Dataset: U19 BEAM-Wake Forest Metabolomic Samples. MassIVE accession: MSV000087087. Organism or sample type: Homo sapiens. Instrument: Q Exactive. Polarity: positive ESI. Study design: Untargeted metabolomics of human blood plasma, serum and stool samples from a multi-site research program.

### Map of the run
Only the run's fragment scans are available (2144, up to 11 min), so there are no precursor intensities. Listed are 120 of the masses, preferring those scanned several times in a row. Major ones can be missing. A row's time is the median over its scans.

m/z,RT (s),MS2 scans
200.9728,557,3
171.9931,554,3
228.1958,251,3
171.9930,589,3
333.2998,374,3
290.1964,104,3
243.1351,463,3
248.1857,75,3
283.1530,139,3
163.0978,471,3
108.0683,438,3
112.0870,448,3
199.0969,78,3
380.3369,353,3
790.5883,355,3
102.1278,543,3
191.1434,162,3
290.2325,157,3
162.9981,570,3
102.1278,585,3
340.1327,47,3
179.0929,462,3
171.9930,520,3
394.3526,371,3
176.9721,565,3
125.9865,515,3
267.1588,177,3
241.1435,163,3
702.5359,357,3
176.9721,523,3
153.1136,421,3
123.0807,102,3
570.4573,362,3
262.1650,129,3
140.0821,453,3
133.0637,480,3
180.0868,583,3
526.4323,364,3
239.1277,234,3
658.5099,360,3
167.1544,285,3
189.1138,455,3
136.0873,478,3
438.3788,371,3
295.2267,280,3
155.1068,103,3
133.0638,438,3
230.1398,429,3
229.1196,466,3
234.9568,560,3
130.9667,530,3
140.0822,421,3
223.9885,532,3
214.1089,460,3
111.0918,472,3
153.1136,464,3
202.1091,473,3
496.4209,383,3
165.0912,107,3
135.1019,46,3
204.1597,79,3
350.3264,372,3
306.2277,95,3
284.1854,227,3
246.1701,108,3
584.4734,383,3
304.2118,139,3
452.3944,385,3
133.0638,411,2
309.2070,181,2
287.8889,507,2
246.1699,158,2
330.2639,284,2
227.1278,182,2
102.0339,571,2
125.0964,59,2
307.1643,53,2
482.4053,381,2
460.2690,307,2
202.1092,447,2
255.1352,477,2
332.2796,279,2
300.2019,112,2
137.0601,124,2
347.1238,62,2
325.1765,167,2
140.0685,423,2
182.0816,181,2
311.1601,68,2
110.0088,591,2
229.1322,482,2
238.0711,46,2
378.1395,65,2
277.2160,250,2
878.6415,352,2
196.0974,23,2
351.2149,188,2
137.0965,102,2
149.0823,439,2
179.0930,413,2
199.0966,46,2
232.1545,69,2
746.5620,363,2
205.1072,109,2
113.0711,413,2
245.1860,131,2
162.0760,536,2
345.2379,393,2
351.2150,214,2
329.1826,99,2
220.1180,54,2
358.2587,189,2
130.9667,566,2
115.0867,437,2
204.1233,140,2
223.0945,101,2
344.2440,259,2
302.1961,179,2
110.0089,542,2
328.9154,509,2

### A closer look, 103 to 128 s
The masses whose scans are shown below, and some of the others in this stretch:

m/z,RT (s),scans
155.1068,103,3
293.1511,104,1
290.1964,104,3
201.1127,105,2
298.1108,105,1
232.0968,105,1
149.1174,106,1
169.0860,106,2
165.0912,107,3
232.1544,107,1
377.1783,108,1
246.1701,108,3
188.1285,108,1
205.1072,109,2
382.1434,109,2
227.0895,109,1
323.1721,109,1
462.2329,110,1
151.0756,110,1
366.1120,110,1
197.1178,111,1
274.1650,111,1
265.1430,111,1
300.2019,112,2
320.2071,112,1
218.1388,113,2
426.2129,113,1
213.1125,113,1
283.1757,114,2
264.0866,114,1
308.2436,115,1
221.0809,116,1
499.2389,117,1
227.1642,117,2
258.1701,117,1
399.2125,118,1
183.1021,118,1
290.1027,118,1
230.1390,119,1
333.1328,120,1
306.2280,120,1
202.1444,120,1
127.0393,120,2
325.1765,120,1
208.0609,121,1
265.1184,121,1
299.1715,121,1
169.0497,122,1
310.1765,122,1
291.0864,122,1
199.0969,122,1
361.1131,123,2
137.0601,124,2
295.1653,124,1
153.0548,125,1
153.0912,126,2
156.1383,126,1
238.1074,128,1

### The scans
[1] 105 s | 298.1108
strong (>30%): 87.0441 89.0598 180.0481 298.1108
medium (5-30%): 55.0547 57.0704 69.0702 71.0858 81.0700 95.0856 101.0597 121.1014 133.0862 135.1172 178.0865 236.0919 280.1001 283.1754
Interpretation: Likely formula C14H19NO4S ([M+H]+, ion C14H20NO4S+).
Peaks: 298.1108 C14H20NO4S+ (precursor); 280.1001 C14H18NO3S+; 236.0919 C12H14NO4+; 180.0481 C9H10NOS+; 178.0865 C10H12NO2+; 135.1172 C10H15+; 121.1014 C9H13+; 101.0597 C5H9O2+; 95.0856 C7H11+; 87.0441 C4H7O2+; 81.0700 C6H9+; 71.0858 C5H11+; 69.0702 C5H9+; 57.0704 C4H9+; 55.0547 C4H7+

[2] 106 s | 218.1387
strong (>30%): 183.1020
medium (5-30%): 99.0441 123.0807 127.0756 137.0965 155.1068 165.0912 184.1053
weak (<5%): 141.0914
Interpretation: Likely formula C10H16O4 ([M+NH4]+, ion C10H20NO4+).
Peaks: 183.1020 C10H15O3+; 165.0912 C10H13O2+; 155.1068 C9H15O2+; 141.0914 C8H13O2+; 137.0965 C9H13O+; 127.0756 C7H11O2+; 123.0807 C8H11O+; 99.0441 C5H7O2+
Possible structures for C10H16O4 [M+NH4]+ (probability): 6,9-dioxo-decanoic acid, CC(=O)CCC(=O)CCCCC(=O)O, p=0.18; other, p=0.82

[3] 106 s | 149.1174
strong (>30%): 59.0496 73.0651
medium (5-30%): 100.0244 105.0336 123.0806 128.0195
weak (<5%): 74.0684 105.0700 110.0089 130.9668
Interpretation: Likely formula C7H16O3 ([M+H]+, ion C7H17O3+).
Peaks: 73.0651 C4H9O+; 59.0496 C3H7O+

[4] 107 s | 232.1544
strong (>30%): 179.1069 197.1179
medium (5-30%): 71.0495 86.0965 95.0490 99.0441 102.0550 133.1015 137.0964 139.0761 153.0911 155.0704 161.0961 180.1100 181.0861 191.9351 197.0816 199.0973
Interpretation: Likely formula C11H18O4 ([M+NH4]+, ion C11H22NO4+).
Peaks: 197.1179 C11H17O3+; 179.1069 C11H15O2+; 161.0961 C11H13O+; 155.0704 C8H11O3+; 153.0911 C9H13O2+; 139.0761 C8H11O2+; 137.0964 C9H13O+; 133.1015 C10H13+; 99.0441 C5H7O2+; 95.0490 C6H7O+; 71.0495 C4H7O+

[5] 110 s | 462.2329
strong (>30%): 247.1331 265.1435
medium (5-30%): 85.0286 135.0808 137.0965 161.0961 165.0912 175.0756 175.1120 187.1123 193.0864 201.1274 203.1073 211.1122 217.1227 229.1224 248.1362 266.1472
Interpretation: Likely formula C21H32O10 ([M+NH4]+, ion C21H36NO10+).
Peaks: 265.1435 C15H21O4+; 247.1331 C15H19O3+; 229.1224 C15H17O2+; 217.1227 C14H17O2+; 211.1122 C15H15O+; 203.1073 C13H15O2+; 201.1274 C14H17O+; 193.0864 C11H13O3+; 187.1123 C13H15O+; 175.1120 C12H15O+; 175.0756 C11H11O2+; 165.0912 C10H13O2+; 161.0961 C11H13O+; 137.0965 C9H13O+; 135.0808 C9H11O+; 85.0286 C4H5O2+
Possible structures for C21H32O10 [M+NH4]+ (probability): dihydrophaseic acid 4-O-glucoside, CC(C=CC1(O)C2(C)COC1(C)CC(OC1OC(CO)C(O)C(O)C1O)C2)=CC(=O)O, p=0.28; CC1C2(OC3OC(CO)C(O)C(O)C3O)CC34CC(=O)OC3(CC(O)C4C)C1(C)CO2, p=0.05; other, p=0.67

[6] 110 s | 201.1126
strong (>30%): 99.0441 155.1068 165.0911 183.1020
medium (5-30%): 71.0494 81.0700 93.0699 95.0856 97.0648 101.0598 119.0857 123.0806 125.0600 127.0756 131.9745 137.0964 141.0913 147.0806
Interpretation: Likely formula C10H16O4 ([M+H]+, ion C10H17O4+).
Peaks: 183.1020 C10H15O3+; 165.0911 C10H13O2+; 155.1068 C9H15O2+; 147.0806 C10H11O+; 141.0913 C8H13O2+; 137.0964 C9H13O+; 127.0756 C7H11O2+; 125.0600 C7H9O2+; 123.0806 C8H11O+; 119.0857 C9H11+; 101.0598 C5H9O2+; 99.0441 C5H7O2+; 97.0648 C6H9O+; 95.0856 C7H11+; 93.0699 C7H9+; 81.0700 C6H9+; 71.0494 C4H7O+
Possible structures for C10H16O4 [M+H]+ (probability): 6,9-dioxo-decanoic acid, CC(=O)CCC(=O)CCCCC(=O)O, p=0.31; other, p=0.69

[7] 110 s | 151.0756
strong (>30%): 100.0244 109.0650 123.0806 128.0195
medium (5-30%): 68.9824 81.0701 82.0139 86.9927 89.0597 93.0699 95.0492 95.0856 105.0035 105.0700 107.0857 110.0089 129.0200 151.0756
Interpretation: Ion formula C9H11O2+; adduct and structure open.
Peaks: 151.0756 C9H11O2+ (precursor); 123.0806 C8H11O+; 109.0650 C7H9O+; 107.0857 C8H11+; 105.0700 C8H9+; 95.0856 C7H11+; 95.0492 C6H7O+; 93.0699 C7H9+; 81.0701 C6H9+

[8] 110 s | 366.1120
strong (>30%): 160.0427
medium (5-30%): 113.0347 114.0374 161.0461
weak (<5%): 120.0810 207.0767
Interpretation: Likely formula C16H19N3O5S ([M+H]+, ion C16H20N3O5S+).
Peaks: 207.0767 C10H11N2O3+; 160.0427 C6H10NO2S+; 120.0810 C8H10N+; 114.0374 C5H8NS+; 113.0347 C4H5N2O2+
Possible structures for C16H19N3O5S [M+H]+ (probability): amoxicillin diketopiperazine, CC1(C)SC(C2NC(=O)C(c3ccc(O)cc3)NC2=O)NC1C(=O)O, p=0.18; other, p=0.82

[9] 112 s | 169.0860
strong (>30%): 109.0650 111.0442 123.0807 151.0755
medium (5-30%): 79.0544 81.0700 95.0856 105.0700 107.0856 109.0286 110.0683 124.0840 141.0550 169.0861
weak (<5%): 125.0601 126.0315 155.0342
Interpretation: Ion formula C9H13O3+; adduct and structure open.
Peaks: 169.0861 C9H13O3+ (precursor); 151.0755 C9H11O2+; 141.0550 C7H9O3+; 125.0601 C7H9O2+; 123.0807 C8H11O+; 111.0442 C6H7O2+; 109.0650 C7H9O+; 109.0286 C6H5O2+; 107.0856 C8H11+; 105.0700 C8H9+; 95.0856 C7H11+; 81.0700 C6H9+; 79.0544 C6H7+

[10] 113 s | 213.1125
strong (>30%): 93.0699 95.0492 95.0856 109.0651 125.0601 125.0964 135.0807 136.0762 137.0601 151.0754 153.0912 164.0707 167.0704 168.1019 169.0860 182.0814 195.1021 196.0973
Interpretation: Likely formula C11H16O4 ([M+H]+, ion C11H17O4+).
Peaks: 195.1021 C11H15O3+; 169.0860 C9H13O3+; 167.0704 C9H11O3+; 153.0912 C9H13O2+; 151.0754 C9H11O2+; 137.0601 C8H9O2+; 135.0807 C9H11O+; 125.0964 C8H13O+; 125.0601 C7H9O2+; 109.0651 C7H9O+; 95.0856 C7H11+; 95.0492 C6H7O+; 93.0699 C7H9+

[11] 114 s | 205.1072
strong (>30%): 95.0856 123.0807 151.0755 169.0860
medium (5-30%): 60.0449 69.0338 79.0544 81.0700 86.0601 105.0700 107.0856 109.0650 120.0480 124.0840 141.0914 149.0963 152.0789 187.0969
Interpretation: Likely formula C9H16O5 ([M+H]+, ion C9H17O5+).
Peaks: 187.0969 C9H15O4+; 169.0860 C9H13O3+; 151.0755 C9H11O2+; 141.0914 C8H13O2+; 123.0807 C8H11O+; 109.0650 C7H9O+; 107.0856 C8H11+; 105.0700 C8H9+; 95.0856 C7H11+; 81.0700 C6H9+; 79.0544 C6H7+; 69.0338 C4H5O+

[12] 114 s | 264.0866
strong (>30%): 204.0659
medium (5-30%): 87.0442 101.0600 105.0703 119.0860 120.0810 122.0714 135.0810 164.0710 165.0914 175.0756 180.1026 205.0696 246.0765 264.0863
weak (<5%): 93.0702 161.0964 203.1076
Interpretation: Likely formula C13H13NO5 ([M+H]+, ion C13H14NO5+).
Peaks: 264.0863 C13H14NO5+ (precursor); 246.0765 C13H12NO4+; 204.0659 C11H10NO3+; 180.1026 C10H14NO2+; 175.0756 C11H11O2+; 165.0914 C10H13O2+; 164.0710 C9H10NO2+; 161.0964 C11H13O+; 135.0810 C9H11O+; 120.0810 C8H10N+; 119.0860 C9H11+; 105.0703 C8H9+; 101.0600 C5H9O2+; 93.0702 C7H9+; 87.0442 C4H7O2+

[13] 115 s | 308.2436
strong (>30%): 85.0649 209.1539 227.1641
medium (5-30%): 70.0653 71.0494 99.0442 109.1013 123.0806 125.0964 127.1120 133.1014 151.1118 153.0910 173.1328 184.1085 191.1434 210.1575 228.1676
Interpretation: Likely formula C15H30O5 ([M+NH4]+, ion C15H34NO5+).
Peaks: 227.1641 C13H23O3+; 209.1539 C13H21O2+; 191.1434 C13H19O+; 153.0910 C9H13O2+; 151.1118 C10H15O+; 133.1014 C10H13+; 127.1120 C8H15O+; 125.0964 C8H13O+; 123.0806 C8H11O+; 109.1013 C8H13+; 99.0442 C5H7O2+; 85.0649 C5H9O+; 71.0494 C4H7O+

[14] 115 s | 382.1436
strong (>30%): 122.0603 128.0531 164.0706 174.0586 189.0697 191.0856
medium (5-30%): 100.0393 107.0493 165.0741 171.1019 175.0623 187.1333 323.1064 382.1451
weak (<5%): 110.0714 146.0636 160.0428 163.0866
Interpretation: Likely formula C17H23N3O5S ([M+H]+, ion C17H24N3O5S+).
Peaks: 382.1451 C17H24N3O5S+ (precursor); 323.1064 C15H19N2O4S+; 187.1333 C10H19O3+; 174.0586 C7H12NO2S+; 171.1019 C9H15O3+; 164.0706 C9H10NO2+; 163.0866 C9H11N2O+; 160.0428 C6H10NO2S+; 146.0636 C6H12NOS+; 128.0531 C6H10NS+; 122.0603 C7H8NO+; 110.0714 C5H8N3+; 107.0493 C7H7O+; 100.0393 C4H6NO2+
Possible structures for C17H23N3O5S [M+H]+ (probability): CC(=O)NC(C(=O)NCC1NC(C(=O)O)C(C)(C)S1)c1ccc(O)cc1 (in silico), p=0.16; other, p=0.84

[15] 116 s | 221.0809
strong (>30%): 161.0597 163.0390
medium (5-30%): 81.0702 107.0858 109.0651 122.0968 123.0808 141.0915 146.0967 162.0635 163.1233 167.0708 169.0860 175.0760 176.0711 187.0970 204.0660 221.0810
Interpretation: Ion formula C12H13O4+; adduct and structure open.
Peaks: 221.0810 C12H13O4+ (precursor); 175.0760 C11H11O2+; 167.0708 C9H11O3+; 163.0390 C9H7O3+; 161.0597 C10H9O2+; 123.0808 C8H11O+; 109.0651 C7H9O+; 107.0858 C8H11+; 81.0702 C6H9+

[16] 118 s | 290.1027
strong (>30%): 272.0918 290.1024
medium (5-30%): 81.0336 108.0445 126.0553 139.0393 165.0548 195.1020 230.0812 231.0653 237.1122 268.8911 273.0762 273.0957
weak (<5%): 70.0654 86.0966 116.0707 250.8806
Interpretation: Ion formula C15H16NO5+; adduct and structure open.
Peaks: 290.1024 C15H16NO5+ (precursor); 273.0762 C15H13O5+; 272.0918 C15H14NO4+; 231.0653 C13H11O4+; 230.0812 C13H12NO3+; 165.0548 C9H9O3+; 139.0393 C7H7O3+; 126.0553 C6H8NO2+; 116.0707 C5H10NO2+; 108.0445 C6H6NO+; 81.0336 C5H5O+; 70.0654 C4H8N+

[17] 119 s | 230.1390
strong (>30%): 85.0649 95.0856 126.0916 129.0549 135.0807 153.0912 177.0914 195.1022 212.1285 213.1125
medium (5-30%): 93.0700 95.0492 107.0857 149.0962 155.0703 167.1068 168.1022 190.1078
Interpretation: Ion formula C11H20NO4+; adduct and structure open.
Peaks: 213.1125 C11H17O4+; 212.1285 C11H18NO3+; 195.1022 C11H15O3+; 190.1078 C8H16NO4+; 177.0914 C11H13O2+; 168.1022 C9H14NO2+; 167.1068 C10H15O2+; 155.0703 C8H11O3+; 153.0912 C9H13O2+; 149.0962 C10H13O+; 135.0807 C9H11O+; 129.0549 C6H9O3+; 126.0916 C7H12NO+; 107.0857 C8H11+; 95.0856 C7H11+; 95.0492 C6H7O+; 93.0700 C7H9+; 85.0649 C5H9O+

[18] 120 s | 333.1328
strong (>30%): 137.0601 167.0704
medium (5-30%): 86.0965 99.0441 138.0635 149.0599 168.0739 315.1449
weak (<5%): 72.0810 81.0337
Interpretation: Ion formula C18H21O6+; adduct and structure open.
Peaks: 167.0704 C9H11O3+; 149.0599 C9H9O2+; 137.0601 C8H9O2+; 99.0441 C5H7O2+; 81.0337 C5H5O+

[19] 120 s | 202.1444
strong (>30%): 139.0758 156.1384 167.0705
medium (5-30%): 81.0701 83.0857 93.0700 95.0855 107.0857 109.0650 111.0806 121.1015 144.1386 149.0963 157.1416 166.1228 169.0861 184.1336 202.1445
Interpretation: Ion formula C10H20NO3+; adduct and structure open.
Peaks: 202.1445 C10H20NO3+ (precursor); 184.1336 C10H18NO2+; 166.1228 C10H16NO+; 156.1384 C9H18NO+; 149.0963 C10H13O+; 144.1386 C8H18NO+; 139.0758 C8H11O2+; 121.1015 C9H13+; 111.0806 C7H11O+; 109.0650 C7H9O+; 107.0857 C8H11+; 95.0855 C7H11+; 93.0700 C7H9+; 83.0857 C6H11+; 81.0701 C6H9+

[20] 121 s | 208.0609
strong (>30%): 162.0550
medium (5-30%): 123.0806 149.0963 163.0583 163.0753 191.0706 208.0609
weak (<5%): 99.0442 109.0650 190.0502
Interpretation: Ion formula C10H10NO4+; adduct and structure open.
Peaks: 208.0609 C10H10NO4+ (precursor); 190.0502 C10H8NO3+; 162.0550 C9H8NO2+; 109.0650 C7H9O+; 99.0442 C5H7O2+

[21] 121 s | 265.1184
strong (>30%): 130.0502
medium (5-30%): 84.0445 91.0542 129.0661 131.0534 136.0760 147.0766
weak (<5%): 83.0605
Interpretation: [M+H]+ of Phenylacetylglutamine (C13H16N2O4); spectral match. NC(=O)CCC(NC(=O)Cc1ccccc1)C(=O)O.
Peaks: 147.0766 C5H11N2O3+; 136.0760 C8H10NO+; 130.0502 C5H8NO3+; 129.0661 C5H9N2O2+; 91.0542 C7H7+ benzyl/tropylium; 84.0445 C4H6NO+; 83.0605 C4H7N2+

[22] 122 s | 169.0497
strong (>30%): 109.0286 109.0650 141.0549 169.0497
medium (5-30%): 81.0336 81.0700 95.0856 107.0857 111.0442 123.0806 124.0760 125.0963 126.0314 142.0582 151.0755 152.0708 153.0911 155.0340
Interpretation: Likely formula C8H8O4 ([M+H]+, ion C8H9O4+).
Peaks: 169.0497 C8H9O4+ (precursor); 155.0340 C7H7O4+; 141.0549 C7H9O3+; 126.0314 C6H6O3+•; 111.0442 C6H7O2+; 109.0286 C6H5O2+; 81.0700 C6H9+; 81.0336 C5H5O+
Possible structures for C8H8O4 [M+H]+ (probability): 2,6-Dimethoxyquinone, COC1=CC(=O)C=C(OC)C1=O, p=0.18; 2,5-Dimethoxy-1,4-benzoquinone, COC1=CC(=O)C(OC)=CC1=O, p=0.14; 4,5-dimethoxycyclohexa-3,5-diene-1,2-dione, COC1=CC(=O)C(=O)C=C1OC, p=0.05; 3,5-dimethoxycyclohexa-3,5-diene-1,2-dione, COC1=CC(=O)C(=O)C(OC)=C1, p=0.04; other, p=0.59

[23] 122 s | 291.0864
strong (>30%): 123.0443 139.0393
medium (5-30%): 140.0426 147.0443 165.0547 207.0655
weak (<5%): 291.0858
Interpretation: Level 2: epicatechin | C15H14O6 | [M+H]+ | Oc1cc(O)c2c(c1)OC(c1ccc(O)c(O)c1)C(O)C2 Ambiguous: 3`,4,4`,5,7-Pentahydroxyflavan (Oc1cc(O)c2c(c1)OC(c1ccc(O)c(O)c1)CC2O) fits too.
Peaks: 291.0858 C15H15O6+ (precursor); 207.0655 C11H11O4+; 165.0547 C9H9O3+; 147.0443 C9H7O2+; 139.0393 C7H7O3+; 123.0443 C7H7O2+

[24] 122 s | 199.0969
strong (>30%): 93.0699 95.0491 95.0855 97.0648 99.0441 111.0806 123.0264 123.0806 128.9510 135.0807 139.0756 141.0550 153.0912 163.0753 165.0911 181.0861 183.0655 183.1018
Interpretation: Ion formula C10H15O4+; adduct and structure open.
Peaks: 183.0655 C9H11O4+; 181.0861 C10H13O3+; 163.0753 C10H11O2+; 153.0912 C9H13O2+; 141.0550 C7H9O3+; 139.0756 C8H11O2+; 135.0807 C9H11O+; 123.0806 C8H11O+; 111.0806 C7H11O+; 99.0441 C5H7O2+; 97.0648 C6H9O+; 95.0855 C7H11+; 95.0491 C6H7O+; 93.0699 C7H9+

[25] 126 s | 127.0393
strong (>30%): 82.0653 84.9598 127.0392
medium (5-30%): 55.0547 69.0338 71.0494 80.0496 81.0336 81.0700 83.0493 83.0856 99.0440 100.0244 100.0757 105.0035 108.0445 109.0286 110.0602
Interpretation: Ion formula C6H7O3+; adduct and structure open. This scan alone may not settle the call. Some main peaks are unassigned, so the spectrum may be mixed.

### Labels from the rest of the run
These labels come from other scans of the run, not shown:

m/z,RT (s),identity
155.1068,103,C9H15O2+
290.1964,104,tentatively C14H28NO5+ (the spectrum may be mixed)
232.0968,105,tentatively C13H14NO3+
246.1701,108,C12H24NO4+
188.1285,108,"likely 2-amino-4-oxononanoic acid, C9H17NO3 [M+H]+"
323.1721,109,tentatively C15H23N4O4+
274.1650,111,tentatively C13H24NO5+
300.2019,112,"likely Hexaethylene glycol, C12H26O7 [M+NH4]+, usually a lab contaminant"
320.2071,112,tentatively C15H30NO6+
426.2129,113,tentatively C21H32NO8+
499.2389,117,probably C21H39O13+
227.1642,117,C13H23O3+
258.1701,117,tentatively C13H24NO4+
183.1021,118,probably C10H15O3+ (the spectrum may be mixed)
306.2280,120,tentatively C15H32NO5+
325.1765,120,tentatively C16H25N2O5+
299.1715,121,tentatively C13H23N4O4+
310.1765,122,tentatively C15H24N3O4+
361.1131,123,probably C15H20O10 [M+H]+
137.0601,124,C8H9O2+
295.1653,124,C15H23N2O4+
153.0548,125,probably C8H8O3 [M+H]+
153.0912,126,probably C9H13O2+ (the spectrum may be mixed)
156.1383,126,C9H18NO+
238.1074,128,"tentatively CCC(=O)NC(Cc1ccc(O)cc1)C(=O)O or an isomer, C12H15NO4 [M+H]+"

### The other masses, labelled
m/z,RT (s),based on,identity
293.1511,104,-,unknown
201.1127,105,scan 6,probably C10H16O4 [M+H]+
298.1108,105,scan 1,probably C14H19NO4S [M+H]+
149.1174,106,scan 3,probably C7H16O3 [M+H]+
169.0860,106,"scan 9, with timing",probably [M+H-2H2O]+ of the molecule that gives 205.1072 (C9H16O5)
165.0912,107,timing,probably [M+H-2H2O]+ of the molecule that gives 201.1127 (C10H16O4)
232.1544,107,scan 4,probably C11H18O4 [M+NH4]+
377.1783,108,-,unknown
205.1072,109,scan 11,probably C9H16O5 [M+H]+
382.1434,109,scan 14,probably C17H23N3O5S [M+H]+
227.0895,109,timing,probably [M+Na]+ of the molecule that gives 205.1072 (C9H16O5)
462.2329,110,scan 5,probably C21H32O10 [M+NH4]+
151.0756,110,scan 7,C9H11O2+
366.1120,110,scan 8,probably C16H19N3O5S [M+H]+
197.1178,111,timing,probably [M+H-H2O]+ of the molecule that gives 232.1544 (C11H18O4)
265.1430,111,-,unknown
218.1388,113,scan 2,probably C10H16O4 [M+NH4]+
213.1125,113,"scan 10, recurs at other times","probably C11H16O4 [M+H]+ (perhaps background, or a peak's tail)"
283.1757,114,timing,"probably [M+H]+ of the molecule that gives 300.2019 (likely Hexaethylene glycol), usually a lab contaminant"
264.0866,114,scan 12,probably C13H13NO5 [M+H]+
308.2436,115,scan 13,probably C15H30O5 [M+NH4]+
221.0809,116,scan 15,C12H13O4+
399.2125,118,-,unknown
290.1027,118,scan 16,C15H16NO5+
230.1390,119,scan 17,C11H20NO4+
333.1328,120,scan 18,C18H21O6+
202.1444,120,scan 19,C10H20NO3+
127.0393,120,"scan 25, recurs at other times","probably C6H7O3+ (the spectrum may be mixed) (perhaps background, or a peak's tail)"
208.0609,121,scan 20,C10H10NO4+
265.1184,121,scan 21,"putatively Phenylacetylglutamine, C13H16N2O4 [M+H]+"
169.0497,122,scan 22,probably C8H8O4 [M+H]+
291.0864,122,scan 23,"putatively epicatechin or an isomer, C15H14O6 [M+H]+"
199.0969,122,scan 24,C10H15O4+

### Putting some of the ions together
- At 105 s, 2 masses probably come from one molecule, C10H16O4: 201.1127 [M+H]+ and 165.0912 [M+H-2H2O]+.
- At 107 s, 2 masses probably come from one molecule, C11H18O4: 232.1544 [M+NH4]+ and 197.1178 [M+H-H2O]+.
- At 109 s, 3 masses probably come from one molecule, C9H16O5: 205.1072 [M+H]+, 227.0895 [M+Na]+ and 169.0860 [M+H-2H2O]+.
- At 112 s, 2 masses probably come from one molecule, likely Hexaethylene glycol (C12H26O7), usually a lab contaminant: 300.2019 [M+NH4]+ and 283.1757 [M+H]+.